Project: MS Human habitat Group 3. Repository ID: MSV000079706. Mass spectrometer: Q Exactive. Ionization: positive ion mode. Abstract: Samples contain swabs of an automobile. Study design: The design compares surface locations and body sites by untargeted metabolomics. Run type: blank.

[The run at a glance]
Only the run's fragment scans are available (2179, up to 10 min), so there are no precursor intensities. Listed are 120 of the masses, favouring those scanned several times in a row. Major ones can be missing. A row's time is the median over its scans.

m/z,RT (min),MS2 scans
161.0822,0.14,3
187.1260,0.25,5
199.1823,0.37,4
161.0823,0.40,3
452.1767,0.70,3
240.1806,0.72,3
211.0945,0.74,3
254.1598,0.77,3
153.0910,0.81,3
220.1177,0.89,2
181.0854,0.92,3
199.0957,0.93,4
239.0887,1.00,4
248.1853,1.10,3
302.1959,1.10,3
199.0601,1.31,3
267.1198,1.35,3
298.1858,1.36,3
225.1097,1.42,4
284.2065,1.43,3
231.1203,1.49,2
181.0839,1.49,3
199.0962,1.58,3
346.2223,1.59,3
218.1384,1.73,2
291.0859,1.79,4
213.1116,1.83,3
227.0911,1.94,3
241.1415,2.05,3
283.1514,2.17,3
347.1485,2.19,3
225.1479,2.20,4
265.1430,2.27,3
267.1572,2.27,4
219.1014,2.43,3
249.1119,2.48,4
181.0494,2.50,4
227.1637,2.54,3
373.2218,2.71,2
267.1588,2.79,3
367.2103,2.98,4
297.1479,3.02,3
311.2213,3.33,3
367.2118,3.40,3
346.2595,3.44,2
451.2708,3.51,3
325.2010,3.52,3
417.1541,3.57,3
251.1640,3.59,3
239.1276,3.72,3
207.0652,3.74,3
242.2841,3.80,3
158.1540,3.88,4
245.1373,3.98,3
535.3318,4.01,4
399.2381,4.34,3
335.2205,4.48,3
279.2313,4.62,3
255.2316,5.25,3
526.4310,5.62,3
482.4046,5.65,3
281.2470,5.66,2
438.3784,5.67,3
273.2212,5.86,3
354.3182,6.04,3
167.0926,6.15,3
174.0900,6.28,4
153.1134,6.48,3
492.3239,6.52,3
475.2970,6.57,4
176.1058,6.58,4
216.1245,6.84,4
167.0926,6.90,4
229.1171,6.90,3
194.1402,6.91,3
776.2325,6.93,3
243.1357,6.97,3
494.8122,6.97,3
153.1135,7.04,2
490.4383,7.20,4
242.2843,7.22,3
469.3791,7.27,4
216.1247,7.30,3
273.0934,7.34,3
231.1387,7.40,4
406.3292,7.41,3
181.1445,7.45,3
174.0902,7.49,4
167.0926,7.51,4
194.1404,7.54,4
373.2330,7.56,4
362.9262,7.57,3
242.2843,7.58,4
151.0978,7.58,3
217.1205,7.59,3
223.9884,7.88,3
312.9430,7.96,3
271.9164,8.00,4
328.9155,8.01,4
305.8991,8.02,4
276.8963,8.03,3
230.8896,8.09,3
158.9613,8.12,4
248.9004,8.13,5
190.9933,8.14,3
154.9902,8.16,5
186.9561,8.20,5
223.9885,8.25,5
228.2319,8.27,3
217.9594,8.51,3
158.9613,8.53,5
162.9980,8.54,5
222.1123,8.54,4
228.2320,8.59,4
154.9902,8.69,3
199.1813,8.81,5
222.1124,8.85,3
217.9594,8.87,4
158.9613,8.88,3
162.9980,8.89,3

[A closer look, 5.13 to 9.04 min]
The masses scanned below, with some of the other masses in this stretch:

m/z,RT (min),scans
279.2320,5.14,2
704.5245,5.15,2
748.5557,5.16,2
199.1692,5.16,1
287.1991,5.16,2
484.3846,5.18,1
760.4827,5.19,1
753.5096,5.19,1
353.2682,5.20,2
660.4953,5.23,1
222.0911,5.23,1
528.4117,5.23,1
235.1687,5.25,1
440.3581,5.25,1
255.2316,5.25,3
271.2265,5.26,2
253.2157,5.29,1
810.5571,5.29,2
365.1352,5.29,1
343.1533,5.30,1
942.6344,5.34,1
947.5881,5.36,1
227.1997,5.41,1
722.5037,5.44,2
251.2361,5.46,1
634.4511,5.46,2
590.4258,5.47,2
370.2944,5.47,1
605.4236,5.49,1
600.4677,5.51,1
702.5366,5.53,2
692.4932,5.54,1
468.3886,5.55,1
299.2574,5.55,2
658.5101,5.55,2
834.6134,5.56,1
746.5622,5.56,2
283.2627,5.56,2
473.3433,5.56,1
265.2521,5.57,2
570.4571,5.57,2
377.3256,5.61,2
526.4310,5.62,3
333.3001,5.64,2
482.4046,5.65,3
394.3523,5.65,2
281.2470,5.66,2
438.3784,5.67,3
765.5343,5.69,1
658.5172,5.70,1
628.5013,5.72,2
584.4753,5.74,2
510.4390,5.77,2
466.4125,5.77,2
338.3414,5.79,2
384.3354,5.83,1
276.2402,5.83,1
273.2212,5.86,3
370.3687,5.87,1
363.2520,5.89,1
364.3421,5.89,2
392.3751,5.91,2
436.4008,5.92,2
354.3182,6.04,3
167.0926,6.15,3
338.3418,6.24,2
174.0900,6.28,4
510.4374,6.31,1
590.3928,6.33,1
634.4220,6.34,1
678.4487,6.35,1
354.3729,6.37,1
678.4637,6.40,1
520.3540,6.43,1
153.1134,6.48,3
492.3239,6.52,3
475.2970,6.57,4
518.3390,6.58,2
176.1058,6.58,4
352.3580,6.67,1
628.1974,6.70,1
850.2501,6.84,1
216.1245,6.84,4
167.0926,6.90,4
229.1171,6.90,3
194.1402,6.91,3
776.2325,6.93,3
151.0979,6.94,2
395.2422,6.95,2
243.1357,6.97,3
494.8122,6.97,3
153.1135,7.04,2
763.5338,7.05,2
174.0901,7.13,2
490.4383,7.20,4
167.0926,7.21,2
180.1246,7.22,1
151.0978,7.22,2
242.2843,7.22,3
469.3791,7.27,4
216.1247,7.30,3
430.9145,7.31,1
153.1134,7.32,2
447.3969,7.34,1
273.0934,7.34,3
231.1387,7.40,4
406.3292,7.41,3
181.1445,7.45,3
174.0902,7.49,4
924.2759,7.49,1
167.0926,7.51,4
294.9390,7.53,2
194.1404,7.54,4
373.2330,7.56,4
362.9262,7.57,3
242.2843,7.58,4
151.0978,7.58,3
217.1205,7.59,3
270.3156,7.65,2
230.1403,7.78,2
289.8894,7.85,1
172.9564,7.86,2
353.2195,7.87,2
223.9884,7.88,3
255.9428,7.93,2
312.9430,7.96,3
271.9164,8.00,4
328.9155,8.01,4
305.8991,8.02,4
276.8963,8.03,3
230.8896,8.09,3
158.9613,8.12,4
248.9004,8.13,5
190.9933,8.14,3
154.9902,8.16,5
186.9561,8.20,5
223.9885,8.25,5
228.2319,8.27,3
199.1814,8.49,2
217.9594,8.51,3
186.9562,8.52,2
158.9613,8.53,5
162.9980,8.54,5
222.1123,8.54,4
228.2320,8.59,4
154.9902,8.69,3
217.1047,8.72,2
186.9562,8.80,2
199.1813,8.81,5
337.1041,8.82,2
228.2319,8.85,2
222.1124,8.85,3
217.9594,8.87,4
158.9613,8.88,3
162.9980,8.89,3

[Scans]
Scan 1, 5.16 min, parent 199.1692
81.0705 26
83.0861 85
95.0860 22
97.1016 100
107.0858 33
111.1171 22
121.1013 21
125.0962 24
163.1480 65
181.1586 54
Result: The ion is C12H23O2+.
Fragment ions:
- 181.1586 C12H21O+ (H2O lost)
- 163.1480 C12H19+ (2 H2O lost)
- 121.1013 C9H13+
- 111.1171 C8H15+ (C4H8O2 lost)
- 107.0858 C8H11+
- 97.1016 C7H13+
- 95.0860 C7H11+
- 83.0861 C6H11+
- 81.0705 C6H9+

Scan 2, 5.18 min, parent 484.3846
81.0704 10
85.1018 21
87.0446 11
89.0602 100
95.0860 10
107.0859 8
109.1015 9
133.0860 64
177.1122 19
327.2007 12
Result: Ion C24H54NO8+, likely [M+NH4]+ of C24H50O8; structure open.
Fragment ions:
- 327.2007 C14H31O8+
- 177.1122 C8H17O4+
- 133.0860 C6H13O3+
- 109.1015 C8H13+
- 107.0859 C8H11+
- 95.0860 C7H11+
- 89.0602 C4H9O2+
- 87.0446 C4H7O2+
- 85.1018 C6H13+
- 81.0704 C6H9+
Ranked candidates for C24H50O8 [M+NH4]+:
- 50% CCCCCCCCCCOCCOCCOCCOCCOCCOCCOCCO
- 50% other

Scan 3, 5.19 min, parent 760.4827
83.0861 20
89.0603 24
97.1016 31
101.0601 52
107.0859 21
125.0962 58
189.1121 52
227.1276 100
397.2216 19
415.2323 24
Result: Ion C39H70NO13+, likely [M+NH4]+ of C39H66O13; structure open.
Fragment ions:
- 415.2323 C21H35O8+
- 397.2216 C21H33O7+
- 227.1276 C12H19O4+
- 189.1121 C9H17O4+
- 107.0859 C8H11+
- 101.0601 C5H9O2+
- 97.1016 C7H13+
- 89.0603 C4H9O2+
- 83.0861 C6H11+

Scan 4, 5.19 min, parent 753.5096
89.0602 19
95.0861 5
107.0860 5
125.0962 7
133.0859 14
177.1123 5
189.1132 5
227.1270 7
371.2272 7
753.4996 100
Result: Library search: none. No formula scored well. Low-mass fragments fit 133.0859 C6H13O3+, 107.0860 C8H11+, 95.0861 C7H11+, 89.0602 C4H9O2+. Often a marker: 133.0859 (polyethylene glycol unit), 89.0602 (polyethylene glycol unit); isomers are possible.

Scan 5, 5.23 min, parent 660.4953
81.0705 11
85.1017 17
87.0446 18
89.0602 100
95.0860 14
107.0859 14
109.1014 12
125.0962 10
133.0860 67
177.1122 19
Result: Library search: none. No formula scored well. Low-mass fragments fit 133.0860 C6H13O3+, 109.1014 C8H13+, 107.0859 C8H11+, 95.0860 C7H11+, 89.0602 C4H9O2+, 87.0446 C4H7O2+, 85.1017 C6H13+, 81.0705 C6H9+. Often a marker: 133.0860 (polyethylene glycol unit), 89.0602 (polyethylene glycol unit); isomers are possible.

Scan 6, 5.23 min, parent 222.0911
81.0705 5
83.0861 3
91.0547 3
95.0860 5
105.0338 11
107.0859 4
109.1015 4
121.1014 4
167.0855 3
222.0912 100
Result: The ion is C15H12NO+.

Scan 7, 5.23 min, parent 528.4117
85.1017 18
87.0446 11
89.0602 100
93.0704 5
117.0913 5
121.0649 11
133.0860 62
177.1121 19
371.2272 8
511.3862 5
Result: Ion C26H58NO9+, likely [M+NH4]+ of C26H54O9; structure open. Likely class: Organooxygen compounds.
Fragment ions:
- 511.3862 C26H55O9+ (NH3 lost)
- 371.2272 C16H35O9+
- 177.1121 C8H17O4+
- 133.0860 C6H13O3+
- 121.0649 C8H9O+
- 117.0913 C6H13O2+
- 93.0704 C7H9+
- 89.0602 C4H9O2+
- 87.0446 C4H7O2+
- 85.1017 C6H13+
Ranked candidates for C26H54O9 [M+NH4]+:
- 46% CCCCCCCCCCOCCOCCOCCOCCOCCOCCOCCOCCO
- 5% CC(C)CCCCCCCOCCOCCOCCOCCOCCOCCOCCOCCO
- 49% other

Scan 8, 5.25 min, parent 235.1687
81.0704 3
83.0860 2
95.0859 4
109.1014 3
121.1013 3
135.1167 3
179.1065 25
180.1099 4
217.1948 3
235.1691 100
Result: Ion C15H23O2+, likely [M+H]+ of C15H22O2; structure open.
Fragment ions:
- 235.1691 precursor
- 179.1065 C11H15O2+ (C4H8 lost)
- 135.1167 C10H15+
- 121.1013 C9H13+
- 109.1014 C8H13+
- 95.0859 C7H11+
- 83.0860 C6H11+
- 81.0704 C6H9+

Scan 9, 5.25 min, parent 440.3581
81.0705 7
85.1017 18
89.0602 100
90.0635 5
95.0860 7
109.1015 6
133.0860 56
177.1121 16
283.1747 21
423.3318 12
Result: Ion C22H50NO7+, likely [M+NH4]+ of C22H46O7; structure open.
Fragment ions:
- 423.3318 C22H47O7+ (NH3 lost)
- 283.1747 C12H27O7+
- 177.1121 C8H17O4+
- 133.0860 C6H13O3+
- 109.1015 C8H13+
- 95.0860 C7H11+
- 89.0602 C4H9O2+
- 85.1017 C6H13+
- 81.0705 C6H9+
Ranked candidates for C22H46O7 [M+NH4]+:
- 45% CCCCCCCCCCOCCOCCOCCOCCOCCOCCO
- 6% CC(C)CCCCCCCOCCOCCOCCOCCOCCOCCO
- 49% other

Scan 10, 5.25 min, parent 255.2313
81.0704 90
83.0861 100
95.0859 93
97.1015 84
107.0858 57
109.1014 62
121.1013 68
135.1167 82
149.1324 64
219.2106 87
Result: The ion is C16H31O2+.
Fragment ions:
- 219.2106 C16H27+ (2 H2O lost)
- 135.1167 C10H15+
- 121.1013 C9H13+
- 109.1014 C8H13+
- 107.0858 C8H11+
- 97.1015 C7H13+
- 95.0859 C7H11+
- 83.0861 C6H11+
- 81.0704 C6H9+

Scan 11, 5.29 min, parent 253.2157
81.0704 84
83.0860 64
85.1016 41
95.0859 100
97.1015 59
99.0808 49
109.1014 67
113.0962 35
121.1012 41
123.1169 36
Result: The ion is C16H29O2+.
Fragment ions:
- 123.1169 C9H15+
- 121.1012 C9H13+
- 113.0962 C7H13O+
- 109.1014 C8H13+
- 99.0808 C6H11O+
- 97.1015 C7H13+
- 95.0859 C7H11+
- 85.1016 C6H13+
- 83.0860 C6H11+
- 81.0704 C6H9+

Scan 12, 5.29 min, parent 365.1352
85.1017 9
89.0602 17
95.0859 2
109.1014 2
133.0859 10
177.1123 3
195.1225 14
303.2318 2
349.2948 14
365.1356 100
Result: Tentatively Di(propylene glycol) dibenzoate, CC(COCC(C)OC(=O)c1ccccc1)OC(=O)c1ccccc1 or a related isomer (C20H22O5, [M+Na]+).
Fragment ions:
- 365.1356 precursor
- 109.1014 C8H13+
- 95.0859 C7H11+
- 85.1017 C6H13+
Ranked candidates for C20H22O5 [M+Na]+:
- 12% Di(propylene glycol) dibenzoate, CC(COCC(C)OC(=O)c1ccccc1)OC(=O)c1ccccc1
- 5% 3-(3-benzoyloxypropoxy)propyl benzoate, O=C(OCCCOCCCOC(=O)c1ccccc1)c1ccccc1
- 83% other

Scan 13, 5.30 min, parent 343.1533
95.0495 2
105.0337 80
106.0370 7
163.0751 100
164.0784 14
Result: Elutes with scan 12, and together they fit one molecule, C20H22O5, as [M+Na]+ there and [M+H]+ here. So this ion is probably C20H23O5+.
Fragment ions:
- 163.0751 C10H11O2+
- 105.0337 C7H5O+

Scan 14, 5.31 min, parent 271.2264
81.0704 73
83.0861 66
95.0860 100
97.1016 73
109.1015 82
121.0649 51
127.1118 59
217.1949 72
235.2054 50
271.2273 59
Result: Ion C16H31O3+, likely [M+H]+ of C16H30O3; structure open.
Fragment ions:
- 271.2273 precursor
- 235.2054 C16H27O+ (2 H2O lost)
- 217.1949 C16H25+ (3 H2O lost)
- 127.1118 C8H15O+
- 121.0649 C8H9O+
- 109.1015 C8H13+
- 97.1016 C7H13+
- 95.0860 C7H11+
- 83.0861 C6H11+
- 81.0704 C6H9+

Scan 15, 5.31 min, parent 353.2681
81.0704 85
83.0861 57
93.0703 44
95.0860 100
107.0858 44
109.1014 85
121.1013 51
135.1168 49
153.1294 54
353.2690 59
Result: A weak lead: MG 18:2;O, C21H38O5, [M+H-H2O]+.
Fragment ions:
- 353.2690 precursor
- 135.1168 C10H15+
- 121.1013 C9H13+
- 109.1014 C8H13+
- 107.0858 C8H11+
- 95.0860 C7H11+
- 93.0703 C7H9+
- 83.0861 C6H11+
- 81.0704 C6H9+

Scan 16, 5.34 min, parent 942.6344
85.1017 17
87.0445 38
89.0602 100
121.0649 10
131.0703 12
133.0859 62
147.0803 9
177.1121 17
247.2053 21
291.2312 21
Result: Tentatively CCCCCCCCCc1ccc(OCCOCCOCCOCCOCCOCCOCCOCCOCCOCCOCCOCCOCCOCCOCCOCCO)cc1 or a related isomer (C47H88O17, [M+NH4]+).
Fragment ions:
- 291.2312 C19H31O2+
- 247.2053 C17H27O+
- 177.1121 C8H17O4+
- 147.0803 C10H11O+
- 133.0859 C6H13O3+
- 131.0703 C6H11O3+
- 121.0649 C8H9O+
- 89.0602 C4H9O2+
- 87.0445 C4H7O2+
- 85.1017 C6H13+
Ranked candidates for C47H88O17 [M+NH4]+:
- 22% CCCCCCCCCc1ccc(OCCOCCOCCOCCOCCOCCOCCOCCOCCOCCOCCOCCOCCOCCOCCOCCO)cc1
- 78% other

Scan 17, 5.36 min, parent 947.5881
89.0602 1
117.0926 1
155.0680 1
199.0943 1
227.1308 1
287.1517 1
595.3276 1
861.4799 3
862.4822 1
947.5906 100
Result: Comes out with scan 16, and together they fit one molecule, C47H88O17, as [M+NH4]+ there and [M+Na]+ here. So this ion is probably C47H88NaO17+.

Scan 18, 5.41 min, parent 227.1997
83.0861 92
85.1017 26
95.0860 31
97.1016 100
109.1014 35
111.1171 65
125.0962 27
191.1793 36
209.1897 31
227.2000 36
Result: Ion C14H27O2+, likely [M+H]+ of C14H26O2; structure open.
Fragment ions:
- 227.2000 precursor
- 209.1897 C14H25O+ (H2O lost)
- 191.1793 C14H23+ (2 H2O lost)
- 111.1171 C8H15+
- 109.1014 C8H13+
- 97.1016 C7H13+
- 95.0860 C7H11+
- 85.1017 C6H13+
- 83.0861 C6H11+
Ranked candidates:
- 25% delta-Tetradecalactone, CCCCCCCCCC1CCCC(=O)O1 as [M+H]+
- 7% gamma-Tetradecalactone, CCCCCCCCCCC1CCC(=O)O1 as [M+H]+
- 6% hydroxytetradecanoate, CCCCCCCCCCCC(O)CC(=O)O as [M+H-H2O]+
- 62% other

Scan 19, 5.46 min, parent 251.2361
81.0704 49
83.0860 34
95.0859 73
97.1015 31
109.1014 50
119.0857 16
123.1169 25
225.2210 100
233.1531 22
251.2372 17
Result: The ion is C17H31O+.
Fragment ions:
- 251.2372 precursor
- 225.2210 C15H29O+ (C2H2 lost)
- 123.1169 C9H15+
- 119.0857 C9H11+
- 109.1014 C8H13+
- 97.1015 C7H13+
- 95.0859 C7H11+
- 83.0860 C6H11+
- 81.0704 C6H9+

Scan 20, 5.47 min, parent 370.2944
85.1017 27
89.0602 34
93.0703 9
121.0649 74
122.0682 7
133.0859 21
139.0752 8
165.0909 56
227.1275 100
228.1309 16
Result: Ion C21H40NO4+, likely [M+NH4]+ of C21H36O4; structure open.
Fragment ions:
- 227.1275 C12H19O4+
- 165.0909 C10H13O2+
- 139.0752 C8H11O2+
- 121.0649 C8H9O+
- 93.0703 C7H9+
- 85.1017 C6H13+
Ranked candidates for C21H36O4 [M+NH4]+:
- 29% CCCCCCC(C)(C)c1ccc(OCCOCCOCCO)cc1
- 71% other

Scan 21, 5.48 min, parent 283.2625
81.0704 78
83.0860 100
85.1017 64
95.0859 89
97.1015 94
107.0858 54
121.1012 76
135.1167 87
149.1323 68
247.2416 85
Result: The ion is C18H35O2+.
Fragment ions:
- 247.2416 C18H31+ (2 H2O lost)
- 149.1323 C11H17+
- 135.1167 C10H15+
- 121.1012 C9H13+
- 107.0858 C8H11+
- 97.1015 C7H13+
- 95.0859 C7H11+
- 85.1017 C6H13+
- 83.0860 C6H11+
- 81.0704 C6H9+

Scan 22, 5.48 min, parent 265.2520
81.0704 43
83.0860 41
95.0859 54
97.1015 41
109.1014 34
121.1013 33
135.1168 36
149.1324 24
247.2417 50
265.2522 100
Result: The ion is C18H33O+.
Fragment ions:
- 265.2522 precursor
- 247.2417 C18H31+ (H2O lost)
- 149.1324 C11H17+
- 135.1168 C10H15+
- 121.1013 C9H13+
- 109.1014 C8H13+
- 97.1015 C7H13+
- 95.0859 C7H11+
- 83.0860 C6H11+
- 81.0704 C6H9+

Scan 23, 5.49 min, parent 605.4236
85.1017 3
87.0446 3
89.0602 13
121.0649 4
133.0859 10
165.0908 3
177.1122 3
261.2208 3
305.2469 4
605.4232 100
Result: Ion C30H62NaO10+, likely [M+Na]+ of C30H62O10; structure open. This ion alone may not settle the call.
Fragment ions:
- 605.4232 precursor
- 305.2469 C20H33O2+
- 261.2208 C18H29O+
- 177.1122 C8H17O4+
- 165.0908 C10H13O2+
- 133.0859 C6H13O3+
- 121.0649 C8H9O+
- 89.0602 C4H9O2+
- 87.0446 C4H7O2+
- 85.1017 C6H13+

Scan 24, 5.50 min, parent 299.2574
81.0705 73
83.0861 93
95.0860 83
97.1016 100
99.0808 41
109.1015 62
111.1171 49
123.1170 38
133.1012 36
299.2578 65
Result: The ion is C18H35O3+.
Fragment ions:
- 299.2578 precursor
- 133.1012 C10H13+
- 123.1170 C9H15+
- 111.1171 C8H15+
- 109.1015 C8H13+
- 99.0808 C6H11O+
- 97.1016 C7H13+
- 95.0860 C7H11+
- 83.0861 C6H11+
- 81.0705 C6H9+

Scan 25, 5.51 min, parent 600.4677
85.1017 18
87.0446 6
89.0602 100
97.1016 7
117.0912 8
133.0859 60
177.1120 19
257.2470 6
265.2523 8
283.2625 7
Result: Comes out with scan 23, and the two masses fit one molecule, C30H62O10, as [M+Na]+ there and [M+NH4]+ here. So this ion is probably C30H66NO10+.
Fragment ions:
- 283.2625 C18H35O2+
- 265.2523 C18H33O+
- 257.2470 C16H33O2+
- 177.1120 C8H17O4+
- 133.0859 C6H13O3+
- 117.0912 C6H13O2+
- 97.1016 C7H13+
- 89.0602 C4H9O2+
- 87.0446 C4H7O2+
- 85.1017 C6H13+
Ranked candidates for C30H62O10 [M+NH4]+:
- 51% CCCCCCCCCCOCC(C)OCC(C)OCCOCCOCCOCCOCCOCCOCCO
- 3% Polidocanol, CCCCCCCCCCCCOCCOCCOCCOCCOCCOCCOCCOCCOCCO
- 46% other

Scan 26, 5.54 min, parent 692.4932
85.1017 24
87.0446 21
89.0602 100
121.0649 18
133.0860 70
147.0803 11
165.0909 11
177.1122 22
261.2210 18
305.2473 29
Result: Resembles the [M+NH4]+ spectrum of Nonoxynol-9 (CCCCCCCCCc1ccc(OCCOCCOCCOCCOCCOCCOCCOCCOCCO)cc1, m/z 634.4525); the precursor differs by +C3H6O. 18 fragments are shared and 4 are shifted. Formula C36H66O11, [M+NH4]+. Treat the relationship as a lead only.
Fragment ions:
- 305.2473 C20H33O2+
- 177.1122 C8H17O4+
- 165.0909 C10H13O2+
- 147.0803 C10H11O+
- 133.0860 C6H13O3+
- 121.0649 C8H9O+
- 89.0602 C4H9O2+
- 87.0446 C4H7O2+
- 85.1017 C6H13+

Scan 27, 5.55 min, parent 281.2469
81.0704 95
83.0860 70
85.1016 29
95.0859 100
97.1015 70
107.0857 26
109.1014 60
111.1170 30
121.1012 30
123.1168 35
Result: The ion is C18H33O2+.
Fragment ions:
- 123.1168 C9H15+
- 121.1012 C9H13+
- 111.1170 C8H15+
- 109.1014 C8H13+
- 107.0857 C8H11+
- 97.1015 C7H13+
- 95.0859 C7H11+
- 85.1016 C6H13+
- 83.0860 C6H11+
- 81.0704 C6H9+

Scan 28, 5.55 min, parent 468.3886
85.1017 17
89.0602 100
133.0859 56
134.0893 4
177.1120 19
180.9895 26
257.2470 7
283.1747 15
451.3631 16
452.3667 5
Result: Ion C24H54NO7+, likely [M+NH4]+ of C24H50O7; structure open. Likely class: Organooxygen compounds.
Fragment ions:
- 451.3631 C24H51O7+ (NH3 lost)
- 283.1747 C12H27O7+
- 257.2470 C16H33O2+
- 85.1017 C6H13+
Ranked candidates for C24H50O7 [M+NH4]+:
- 44% Hexaethylene glycol monododecyl ether, CCCCCCCCCCCCOCCOCCOCCOCCOCCOCCO
- 56% other

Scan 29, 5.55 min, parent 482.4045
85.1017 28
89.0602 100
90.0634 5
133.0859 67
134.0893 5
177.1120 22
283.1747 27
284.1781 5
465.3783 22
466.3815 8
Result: Ion C25H56NO7+, likely [M+NH4]+ of C25H52O7; structure open. Likely class: Organooxygen compounds.
Fragment ions:
- 465.3783 C25H53O7+ (NH3 lost)
- 283.1747 C12H27O7+
- 85.1017 C6H13+

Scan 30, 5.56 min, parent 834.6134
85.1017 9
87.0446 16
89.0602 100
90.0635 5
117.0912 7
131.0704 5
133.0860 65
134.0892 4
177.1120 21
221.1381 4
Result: Tentatively CCCCCCCCCCCCCOCCOCCOCCOCCOCCOCCOCCOCCOCCOCCOCCOCCOCCOCCO or a related isomer (C41H84O15, [M+NH4]+).
Fragment ions:
- 177.1120 C8H17O4+
- 133.0860 C6H13O3+
- 131.0704 C6H11O3+
- 117.0912 C6H13O2+
- 89.0602 C4H9O2+
- 87.0446 C4H7O2+
- 85.1017 C6H13+
Ranked candidates for C41H84O15 [M+NH4]+:
- 37% CCCCCCCCCCCCCOCCOCCOCCOCCOCCOCCOCCOCCOCCOCCOCCOCCOCCOCCO
- 5% CC(C)CCCCCCCCCCOCCOCCOCCOCCOCCOCCOCCOCCOCCOCCOCCOCCOCCOCCO
- 58% other

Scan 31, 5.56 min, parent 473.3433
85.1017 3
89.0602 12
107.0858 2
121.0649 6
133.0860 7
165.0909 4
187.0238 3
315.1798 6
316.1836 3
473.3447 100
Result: Comes out with scan 28, and together they fit one molecule, C24H50O7, as [M+NH4]+ there and [M+Na]+ here. Tentatively Hexaethylene glycol monododecyl ether, CCCCCCCCCCCCOCCOCCOCCOCCOCCOCCO or a related isomer (C24H50O7, [M+Na]+). This ion alone may not settle the call.
Fragment ions:
- 473.3447 precursor
- 165.0909 C10H13O2+
- 121.0649 C8H9O+
- 107.0858 C8H11+
- 85.1017 C6H13+

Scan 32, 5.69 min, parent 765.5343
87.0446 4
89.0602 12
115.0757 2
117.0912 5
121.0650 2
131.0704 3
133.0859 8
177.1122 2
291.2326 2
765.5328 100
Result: Ion C38H78NaO13+, likely [M+Na]+ of C38H78O13; structure open. This ion alone may not settle the call.
Fragment ions:
- 765.5328 precursor
- 291.2326 C19H31O2+
- 177.1122 C8H17O4+
- 133.0859 C6H13O3+
- 131.0704 C6H11O3+
- 121.0650 C8H9O+
- 117.0912 C6H13O2+
- 115.0757 C6H11O2+
- 89.0602 C4H9O2+
- 87.0446 C4H7O2+

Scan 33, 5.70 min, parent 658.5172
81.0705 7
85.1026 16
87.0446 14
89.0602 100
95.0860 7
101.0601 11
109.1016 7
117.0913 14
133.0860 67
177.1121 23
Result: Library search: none. No formula scored well. Low-mass fragments fit 133.0860 C6H13O3+, 117.0913 C6H13O2+, 109.1016 C8H13+, 101.0601 C5H9O2+, 95.0860 C7H11+, 89.0602 C4H9O2+, 87.0446 C4H7O2+, 81.0705 C6H9+. Often a marker: 133.0860 (polyethylene glycol unit), 89.0602 (polyethylene glycol unit); isomers are possible.

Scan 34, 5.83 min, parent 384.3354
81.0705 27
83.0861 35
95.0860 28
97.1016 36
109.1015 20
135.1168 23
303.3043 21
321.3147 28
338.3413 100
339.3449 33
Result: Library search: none. No formula scored well. Low-mass fragments fit 135.1168 C10H15+, 109.1015 C8H13+, 97.1016 C7H13+, 95.0860 C7H11+, 83.0861 C6H11+, 81.0705 C6H9+.

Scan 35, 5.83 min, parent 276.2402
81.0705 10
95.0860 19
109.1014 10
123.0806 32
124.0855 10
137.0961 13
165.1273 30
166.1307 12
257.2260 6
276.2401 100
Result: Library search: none. No formula scored well. Low-mass fragments fit 109.1014 C8H13+, 95.0860 C7H11+, 81.0705 C6H9+.

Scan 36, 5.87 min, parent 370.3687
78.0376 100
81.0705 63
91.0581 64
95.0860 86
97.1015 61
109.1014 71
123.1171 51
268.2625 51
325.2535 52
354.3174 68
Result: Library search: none. No formula scored well. Low-mass fragments fit 123.1171 C9H15+, 109.1014 C8H13+, 97.1015 C7H13+, 95.0860 C7H11+, 81.0705 C6H9+.

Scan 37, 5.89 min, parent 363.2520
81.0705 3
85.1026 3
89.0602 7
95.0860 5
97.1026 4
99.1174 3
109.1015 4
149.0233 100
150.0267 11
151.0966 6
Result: Ion C22H35O4+, likely [M+H]+ of C22H34O4; structure open.
Fragment ions:
- 151.0966 C6H15O4+
- 149.0233 C8H5O3+
- 109.1015 C8H13+
- 95.0860 C7H11+
Ranked candidates for C22H34O4 [M+H]+:
- 8% Diisoheptyl phthalate, CC(C)CCCCOC(=O)c1ccccc1C(=O)OCCCCC(C)C
- 5% Diheptyl phthalate, CCCCCCCOC(=O)c1ccccc1C(=O)OCCCCCCC
- 87% other

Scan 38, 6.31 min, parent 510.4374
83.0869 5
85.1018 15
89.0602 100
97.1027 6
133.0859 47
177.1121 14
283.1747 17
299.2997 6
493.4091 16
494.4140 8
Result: Tentatively CCCCCCCCCCCCCCCOCCOCCOCCOCCOCCOCCO or a related isomer (C27H56O7, [M+NH4]+). Likely class: Organooxygen compounds.
Fragment ions:
- 493.4091 C27H57O7+ (NH3 lost)
- 283.1747 C12H27O7+
- 85.1018 C6H13+

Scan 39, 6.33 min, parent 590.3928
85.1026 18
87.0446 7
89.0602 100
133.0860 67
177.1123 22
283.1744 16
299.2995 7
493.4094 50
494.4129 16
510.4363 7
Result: Best ion formula, uncertain: C27H60NO10S+.
Fragment ions:
- 493.4094 C27H57O7+ (H3NO3S lost)
- 283.1744 C12H27O7+
- 177.1123 C8H17O4+
- 133.0860 C6H13O3+
- 89.0602 C4H9O2+
- 87.0446 C4H7O2+
Ranked candidates for C27H56O10S [M+NH4]+:
- 49% CCCCCCCCCCCCCCCOCCOCCOCCOCCOCCOCCOS(=O)(=O)O
- 51% other

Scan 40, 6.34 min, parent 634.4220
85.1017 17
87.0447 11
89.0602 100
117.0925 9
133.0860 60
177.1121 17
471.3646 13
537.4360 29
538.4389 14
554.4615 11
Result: Best ion formula, uncertain: C29H64NO11S+. This scan alone may not settle the call.
Fragment ions:
- 537.4360 C29H61O8+ (H3NO3S lost)
- 177.1121 C8H17O4+
- 133.0860 C6H13O3+
- 89.0602 C4H9O2+
- 87.0447 C4H7O2+
- 85.1017 C6H13+

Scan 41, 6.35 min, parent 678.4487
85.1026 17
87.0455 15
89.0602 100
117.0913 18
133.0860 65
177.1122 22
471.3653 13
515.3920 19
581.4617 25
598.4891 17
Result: Ion C31H68NO12S+, likely [M+NH4]+ of C31H64O12S; structure open.
Fragment ions:
- 581.4617 C31H65O9+ (H3NO3S lost)
- 177.1122 C8H17O4+
- 133.0860 C6H13O3+
- 117.0913 C6H13O2+
- 89.0602 C4H9O2+
Ranked candidates for C31H64O12S [M+NH4]+:
- 17% CCCCCCCCCCCCCCCOCCOCCOCCOCCOCCOCCOCCOCCOS(=O)(=O)O (in silico)
- 83% other

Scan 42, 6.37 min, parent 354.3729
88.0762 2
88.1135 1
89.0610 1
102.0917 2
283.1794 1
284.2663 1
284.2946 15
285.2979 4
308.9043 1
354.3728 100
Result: Ion C23H48NO+, likely [M+H]+ of C23H47NO; structure open.
Fragment ions:
- 354.3728 precursor
- 284.2946 C18H38NO+ (C5H10 lost)
- 102.0917 C5H12NO+
- 88.0762 C4H10NO+
Ranked candidates for C23H47NO [M+H]+:
- 11% amylamine-C18:0, CCCCCCCCCCCCCCCCCC(=O)NCCCCC
- 9% N-(3-methylbutyl)octadecanamide, CCCCCCCCCCCCCCCCCC(=O)NCCC(C)C
- 7% CCCCCCCCCCCCCCCCCC(=O)NCC(C)CC (in silico)
- 73% other

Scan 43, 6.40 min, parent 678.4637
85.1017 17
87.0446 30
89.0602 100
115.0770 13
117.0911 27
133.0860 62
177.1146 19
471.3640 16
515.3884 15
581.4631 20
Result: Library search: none. No formula scored well. Low-mass fragments fit 133.0860 C6H13O3+, 117.0911 C6H13O2+, 89.0602 C4H9O2+, 87.0446 C4H7O2+, 85.1017 C6H13+. Often a marker: 133.0860 (polyethylene glycol unit), 89.0602 (polyethylene glycol unit); isomers are possible.

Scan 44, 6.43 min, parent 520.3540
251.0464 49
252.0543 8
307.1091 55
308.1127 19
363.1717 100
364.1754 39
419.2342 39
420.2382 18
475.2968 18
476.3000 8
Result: Tentatively bis(2,4-ditert-butylphenyl) ethyl phosphate, CCOP(=O)(Oc1ccc(C(C)(C)C)cc1C(C)(C)C)Oc1ccc(C(C)(C)C)cc1C(C)(C)C (C30H47O4P, [M+NH4]+).
Fragment ions:
- 475.2968 C28H44O4P+ (C2H7N lost)
- 419.2342 C24H36O4P+
- 363.1717 C20H28O4P+
- 307.1091 C16H20O4P+
- 251.0464 C12H12O4P+
Ranked candidates for C30H47O4P [M+NH4]+:
- 67% bis(2,4-ditert-butylphenyl) ethyl phosphate, CCOP(=O)(Oc1ccc(C(C)(C)C)cc1C(C)(C)C)Oc1ccc(C(C)(C)C)cc1C(C)(C)C
- 33% other

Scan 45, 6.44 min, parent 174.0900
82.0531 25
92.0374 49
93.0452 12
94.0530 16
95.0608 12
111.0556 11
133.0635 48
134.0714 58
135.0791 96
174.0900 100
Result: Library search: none. No formula scored well. Low-mass fragments fit 134.0714 C7H8N3+, 95.0608 C5H7N2+.

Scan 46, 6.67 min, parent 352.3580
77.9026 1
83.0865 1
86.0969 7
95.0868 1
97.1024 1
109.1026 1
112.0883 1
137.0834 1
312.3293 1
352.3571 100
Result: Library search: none. Formula candidates: C23H46NO+ 0.33. Low-mass fragments fit 86.0969 C5H12N+. Often a marker: 86.0969 (leucine or isoleucine immonium); isomers are possible.

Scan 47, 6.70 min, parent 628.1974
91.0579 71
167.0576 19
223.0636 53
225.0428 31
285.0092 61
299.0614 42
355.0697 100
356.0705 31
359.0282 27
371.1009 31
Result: Likely siloxane background ion.

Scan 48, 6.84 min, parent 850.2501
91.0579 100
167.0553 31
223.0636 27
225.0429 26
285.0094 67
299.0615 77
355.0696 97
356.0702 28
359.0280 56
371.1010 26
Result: Likely siloxane background ion.

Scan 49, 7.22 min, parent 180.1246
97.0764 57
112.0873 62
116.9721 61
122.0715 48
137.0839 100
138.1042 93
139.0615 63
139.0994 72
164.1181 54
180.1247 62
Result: The ion is C8H14N5+. This scan alone may not settle the call. Much of the strong signal is not assigned to this ion.

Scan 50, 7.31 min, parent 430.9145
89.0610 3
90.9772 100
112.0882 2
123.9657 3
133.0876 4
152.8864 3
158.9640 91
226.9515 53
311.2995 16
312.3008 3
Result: Likely salt cluster ion.

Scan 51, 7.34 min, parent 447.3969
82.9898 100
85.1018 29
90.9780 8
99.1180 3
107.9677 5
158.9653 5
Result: Best ion formula, uncertain: C26H56O3P+.
Fragment ions:
- 85.1018 C6H13+
- 82.9898 H4O3P+
Ranked candidates for C26H55O3P [M+H]+:
- 20% ditridecyl hydrogen phosphite, CCCCCCCCCCCCCOP(O)OCCCCCCCCCCCCC
- 7% didodecyl ethyl phosphite, CCCCCCCCCCCCOP(OCC)OCCCCCCCCCCCC
- 73% other

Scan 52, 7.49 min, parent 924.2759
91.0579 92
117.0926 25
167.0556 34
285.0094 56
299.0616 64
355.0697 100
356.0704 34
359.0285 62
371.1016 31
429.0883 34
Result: Likely siloxane background ion.

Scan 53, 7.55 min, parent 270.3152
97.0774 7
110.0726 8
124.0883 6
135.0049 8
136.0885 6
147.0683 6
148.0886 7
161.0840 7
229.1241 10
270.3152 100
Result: Best ion formula, uncertain: C18H40N+. This scan alone may not settle the call.

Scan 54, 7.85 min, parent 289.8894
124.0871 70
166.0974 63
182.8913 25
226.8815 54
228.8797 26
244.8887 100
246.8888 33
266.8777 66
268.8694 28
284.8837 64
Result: Likely inorganic or metal-containing ion.

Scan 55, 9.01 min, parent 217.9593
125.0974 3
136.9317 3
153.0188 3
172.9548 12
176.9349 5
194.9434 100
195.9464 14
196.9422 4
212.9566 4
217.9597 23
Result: Likely inorganic or metal-containing ion.

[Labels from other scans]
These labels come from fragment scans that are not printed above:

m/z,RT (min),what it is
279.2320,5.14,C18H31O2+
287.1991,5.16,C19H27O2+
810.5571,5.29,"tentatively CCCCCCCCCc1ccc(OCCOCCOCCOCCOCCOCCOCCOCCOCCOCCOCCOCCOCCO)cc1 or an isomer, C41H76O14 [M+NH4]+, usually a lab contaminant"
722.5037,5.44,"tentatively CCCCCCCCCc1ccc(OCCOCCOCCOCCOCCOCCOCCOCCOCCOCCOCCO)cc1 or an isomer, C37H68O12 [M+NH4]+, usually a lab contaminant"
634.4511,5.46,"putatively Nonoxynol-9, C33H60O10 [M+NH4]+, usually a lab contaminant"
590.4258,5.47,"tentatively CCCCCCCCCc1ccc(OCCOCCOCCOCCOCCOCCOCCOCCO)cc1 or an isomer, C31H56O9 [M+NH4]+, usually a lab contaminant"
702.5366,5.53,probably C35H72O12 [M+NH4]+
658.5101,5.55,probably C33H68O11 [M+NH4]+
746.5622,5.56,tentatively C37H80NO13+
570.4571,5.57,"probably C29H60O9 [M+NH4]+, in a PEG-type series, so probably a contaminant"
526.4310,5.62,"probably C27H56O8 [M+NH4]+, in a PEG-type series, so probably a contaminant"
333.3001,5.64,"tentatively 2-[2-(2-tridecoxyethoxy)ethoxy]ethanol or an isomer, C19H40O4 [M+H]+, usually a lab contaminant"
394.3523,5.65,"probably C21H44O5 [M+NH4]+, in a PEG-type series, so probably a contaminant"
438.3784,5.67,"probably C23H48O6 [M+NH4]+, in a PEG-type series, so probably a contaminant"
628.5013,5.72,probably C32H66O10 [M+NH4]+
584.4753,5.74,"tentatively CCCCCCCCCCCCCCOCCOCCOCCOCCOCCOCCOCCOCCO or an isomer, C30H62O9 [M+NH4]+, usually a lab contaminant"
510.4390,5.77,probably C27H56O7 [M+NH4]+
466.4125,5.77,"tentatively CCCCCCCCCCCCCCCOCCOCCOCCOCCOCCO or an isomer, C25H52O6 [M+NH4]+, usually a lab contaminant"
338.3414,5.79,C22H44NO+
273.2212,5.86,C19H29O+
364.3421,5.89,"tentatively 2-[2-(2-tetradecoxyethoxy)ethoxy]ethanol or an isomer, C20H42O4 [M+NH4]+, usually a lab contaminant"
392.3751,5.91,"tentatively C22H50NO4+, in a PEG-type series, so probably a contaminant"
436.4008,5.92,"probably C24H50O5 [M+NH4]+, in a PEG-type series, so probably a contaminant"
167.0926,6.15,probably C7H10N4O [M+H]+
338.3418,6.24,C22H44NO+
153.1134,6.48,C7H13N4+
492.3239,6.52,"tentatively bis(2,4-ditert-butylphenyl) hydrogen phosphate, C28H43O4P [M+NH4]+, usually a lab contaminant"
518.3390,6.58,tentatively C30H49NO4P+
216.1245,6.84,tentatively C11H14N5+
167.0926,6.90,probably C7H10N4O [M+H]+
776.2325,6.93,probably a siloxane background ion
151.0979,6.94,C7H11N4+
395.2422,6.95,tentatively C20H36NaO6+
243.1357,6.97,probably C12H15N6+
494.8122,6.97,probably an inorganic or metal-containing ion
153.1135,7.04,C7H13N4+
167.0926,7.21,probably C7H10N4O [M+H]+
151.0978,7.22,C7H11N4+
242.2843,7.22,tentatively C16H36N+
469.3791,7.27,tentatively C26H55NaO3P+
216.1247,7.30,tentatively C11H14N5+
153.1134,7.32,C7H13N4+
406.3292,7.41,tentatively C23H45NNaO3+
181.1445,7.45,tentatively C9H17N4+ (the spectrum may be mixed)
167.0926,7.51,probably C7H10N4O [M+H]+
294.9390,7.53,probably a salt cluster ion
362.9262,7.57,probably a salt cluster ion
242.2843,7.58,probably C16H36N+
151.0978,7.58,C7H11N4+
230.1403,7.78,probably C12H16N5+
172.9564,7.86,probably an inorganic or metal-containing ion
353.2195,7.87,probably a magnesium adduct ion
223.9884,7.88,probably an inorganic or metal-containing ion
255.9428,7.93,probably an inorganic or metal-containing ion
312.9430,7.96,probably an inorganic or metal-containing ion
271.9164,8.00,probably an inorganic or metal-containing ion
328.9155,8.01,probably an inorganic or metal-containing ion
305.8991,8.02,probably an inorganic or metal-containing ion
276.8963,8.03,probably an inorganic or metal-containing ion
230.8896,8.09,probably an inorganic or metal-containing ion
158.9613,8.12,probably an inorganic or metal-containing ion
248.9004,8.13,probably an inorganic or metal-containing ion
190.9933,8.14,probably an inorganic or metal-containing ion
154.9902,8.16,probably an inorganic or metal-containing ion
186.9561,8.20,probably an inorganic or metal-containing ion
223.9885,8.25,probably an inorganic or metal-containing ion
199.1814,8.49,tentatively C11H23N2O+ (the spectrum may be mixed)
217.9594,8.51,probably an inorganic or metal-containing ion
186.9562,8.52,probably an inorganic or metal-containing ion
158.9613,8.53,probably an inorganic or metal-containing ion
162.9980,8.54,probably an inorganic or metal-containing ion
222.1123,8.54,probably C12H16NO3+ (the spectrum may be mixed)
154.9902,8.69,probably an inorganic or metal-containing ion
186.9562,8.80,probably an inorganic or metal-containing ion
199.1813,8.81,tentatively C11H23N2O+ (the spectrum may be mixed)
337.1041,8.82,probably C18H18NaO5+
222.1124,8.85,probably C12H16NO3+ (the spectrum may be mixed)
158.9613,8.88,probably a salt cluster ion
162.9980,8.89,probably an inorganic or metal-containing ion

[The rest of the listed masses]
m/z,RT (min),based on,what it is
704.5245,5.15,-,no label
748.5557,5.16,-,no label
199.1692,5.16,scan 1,C12H23O2+
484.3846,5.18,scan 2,probably C24H50O8 [M+NH4]+
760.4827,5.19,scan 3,probably C39H66O13 [M+NH4]+
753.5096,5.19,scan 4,no label
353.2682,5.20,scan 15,"tentatively MG 18:2;O, C21H38O5 [M+H-H2O]+, though it lies in a PEG-type series"
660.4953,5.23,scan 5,no label
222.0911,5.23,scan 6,probably C15H12NO+
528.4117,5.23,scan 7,probably C26H54O9 [M+NH4]+
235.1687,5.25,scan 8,probably C15H22O2 [M+H]+
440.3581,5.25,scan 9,probably C22H46O7 [M+NH4]+
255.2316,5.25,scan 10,C16H31O2+
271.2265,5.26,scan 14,probably C16H30O3 [M+H]+
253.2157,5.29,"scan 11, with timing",probably [M+H-H2O]+ of the molecule that gives 271.2265 (C16H30O3)
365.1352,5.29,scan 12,"tentatively Di(propylene glycol) dibenzoate or an isomer, C20H22O5 [M+Na]+, usually a lab contaminant"
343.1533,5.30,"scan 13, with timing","probably [M+H]+ of the molecule that gives 365.1352 (tentatively Di(propylene glycol) dibenzoate or an isomer), usually a lab contaminant"
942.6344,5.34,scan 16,"tentatively CCCCCCCCCc1ccc(OCCOCCOCCOCCOCCOCCOCCOCCOCCOCCOCCOCCOCCOCCOCCOCCO)cc1 or an isomer, C47H88O17 [M+NH4]+, usually a lab contaminant"
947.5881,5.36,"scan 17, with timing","probably [M+Na]+ of the molecule that gives 942.6344 (C47H88O17), usually a lab contaminant"
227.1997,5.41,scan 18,probably C14H26O2 [M+H]+
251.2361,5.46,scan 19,C17H31O+
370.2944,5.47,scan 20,"probably C21H36O4 [M+NH4]+, in a PEG-type series, so probably a contaminant"
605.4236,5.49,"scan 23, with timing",probably [M+Na]+ of the molecule that gives 600.4677 (C30H62O10)
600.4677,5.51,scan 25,probably C30H62O10 [M+NH4]+
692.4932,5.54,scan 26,probably C36H66O11 [M+NH4]+
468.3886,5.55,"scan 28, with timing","probably [M+NH4]+ of the molecule that gives 473.3433 (tentatively Hexaethylene glycol monododecyl ether or an isomer), usually a lab contaminant"
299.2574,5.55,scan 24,C18H35O3+
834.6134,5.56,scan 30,"tentatively CCCCCCCCCCCCCOCCOCCOCCOCCOCCOCCOCCOCCOCCOCCOCCOCCOCCOCCO or an isomer, C41H84O15 [M+NH4]+, usually a lab contaminant"
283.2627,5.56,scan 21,C18H35O2+
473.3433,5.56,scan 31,"tentatively Hexaethylene glycol monododecyl ether or an isomer, C24H50O7 [M+Na]+, usually a lab contaminant"
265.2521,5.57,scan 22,C18H33O+
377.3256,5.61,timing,"probably [M+H]+ of the molecule that gives 394.3523 (C21H44O5), in a PEG-type series, so probably a contaminant"
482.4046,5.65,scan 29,"probably C25H52O7 [M+NH4]+, in a PEG-type series, so probably a contaminant"
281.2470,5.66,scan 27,C18H33O2+
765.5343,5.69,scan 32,probably C38H78O13 [M+Na]+
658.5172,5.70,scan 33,no label
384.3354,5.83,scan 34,no label
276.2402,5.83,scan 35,no label
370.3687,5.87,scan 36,no label
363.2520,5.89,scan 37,probably C22H34O4 [M+H]+
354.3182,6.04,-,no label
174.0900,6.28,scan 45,no label
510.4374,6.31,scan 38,"tentatively CCCCCCCCCCCCCCCOCCOCCOCCOCCOCCOCCO or an isomer, C27H56O7 [M+NH4]+, usually a lab contaminant"
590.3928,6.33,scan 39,tentatively C27H60NO10S+
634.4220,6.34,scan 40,tentatively C29H64NO11S+
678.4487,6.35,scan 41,probably C31H64O12S [M+NH4]+
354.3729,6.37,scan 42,probably C23H47NO [M+H]+
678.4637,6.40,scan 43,no label
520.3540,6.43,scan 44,"tentatively bis(2,4-ditert-butylphenyl) ethyl phosphate, C30H47O4P [M+NH4]+, usually a lab contaminant"
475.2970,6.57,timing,"probably [M+H]+ of the molecule that gives 492.3239 (C28H43O4P), usually a lab contaminant"
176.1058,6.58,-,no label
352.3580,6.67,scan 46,no label
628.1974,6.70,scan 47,probably a siloxane background ion
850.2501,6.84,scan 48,probably a siloxane background ion
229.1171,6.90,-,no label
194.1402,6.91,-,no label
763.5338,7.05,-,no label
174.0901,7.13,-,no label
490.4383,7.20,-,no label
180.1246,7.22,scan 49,probably C8H14N5+ (the spectrum may be mixed)
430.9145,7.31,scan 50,probably a salt cluster ion
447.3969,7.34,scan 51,tentatively C26H56O3P+
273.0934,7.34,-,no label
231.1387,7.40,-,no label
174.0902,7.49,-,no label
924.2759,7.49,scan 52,probably a siloxane background ion
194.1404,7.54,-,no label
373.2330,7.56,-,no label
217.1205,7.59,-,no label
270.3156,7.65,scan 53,tentatively C18H40N+
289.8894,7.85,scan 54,probably an inorganic or metal-containing ion
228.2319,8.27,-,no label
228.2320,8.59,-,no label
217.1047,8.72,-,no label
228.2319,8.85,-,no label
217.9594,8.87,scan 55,probably an inorganic or metal-containing ion

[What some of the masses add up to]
- At 5.26 min, 2 masses probably come from one molecule, C16H30O3: 271.2265 [M+H]+ and 253.2157 [M+H-H2O]+.
- At 5.29 min, 2 masses probably come from one molecule, tentatively Di(propylene glycol) dibenzoate or an isomer (C20H22O5), usually a lab contaminant: 365.1352 [M+Na]+ and 343.1533 [M+H]+.
- At 5.34 min, 2 masses probably come from one molecule, tentatively CCCCCCCCCc1ccc(OCCOCCOCCOCCOCCOCCOCCOCCOCCOCCOCCOCCOCCOCCOCCOCCO)cc1 or an isomer (C47H88O17), usually a lab contaminant: 942.6344 [M+NH4]+ and 947.5881 [M+Na]+.
- At 5.51 min, 2 masses probably come from one molecule, C30H62O10: 600.4677 [M+NH4]+ and 605.4236 [M+Na]+.
- At 5.56 min, 2 masses probably come from one molecule, tentatively Hexaethylene glycol monododecyl ether or an isomer (C24H50O7), usually a lab contaminant: 473.3433 [M+Na]+ and 468.3886 [M+NH4]+.
- At 5.65 min, 2 masses probably come from one molecule, C21H44O5, in a PEG-type series, so probably a contaminant: 394.3523 [M+NH4]+ and 377.3256 [M+H]+.
- At 6.52 min, 2 masses probably come from one molecule, tentatively bis(2,4-ditert-butylphenyl) hydrogen phosphate (C28H43O4P), usually a lab contaminant: 492.3239 [M+NH4]+ and 475.2970 [M+H]+.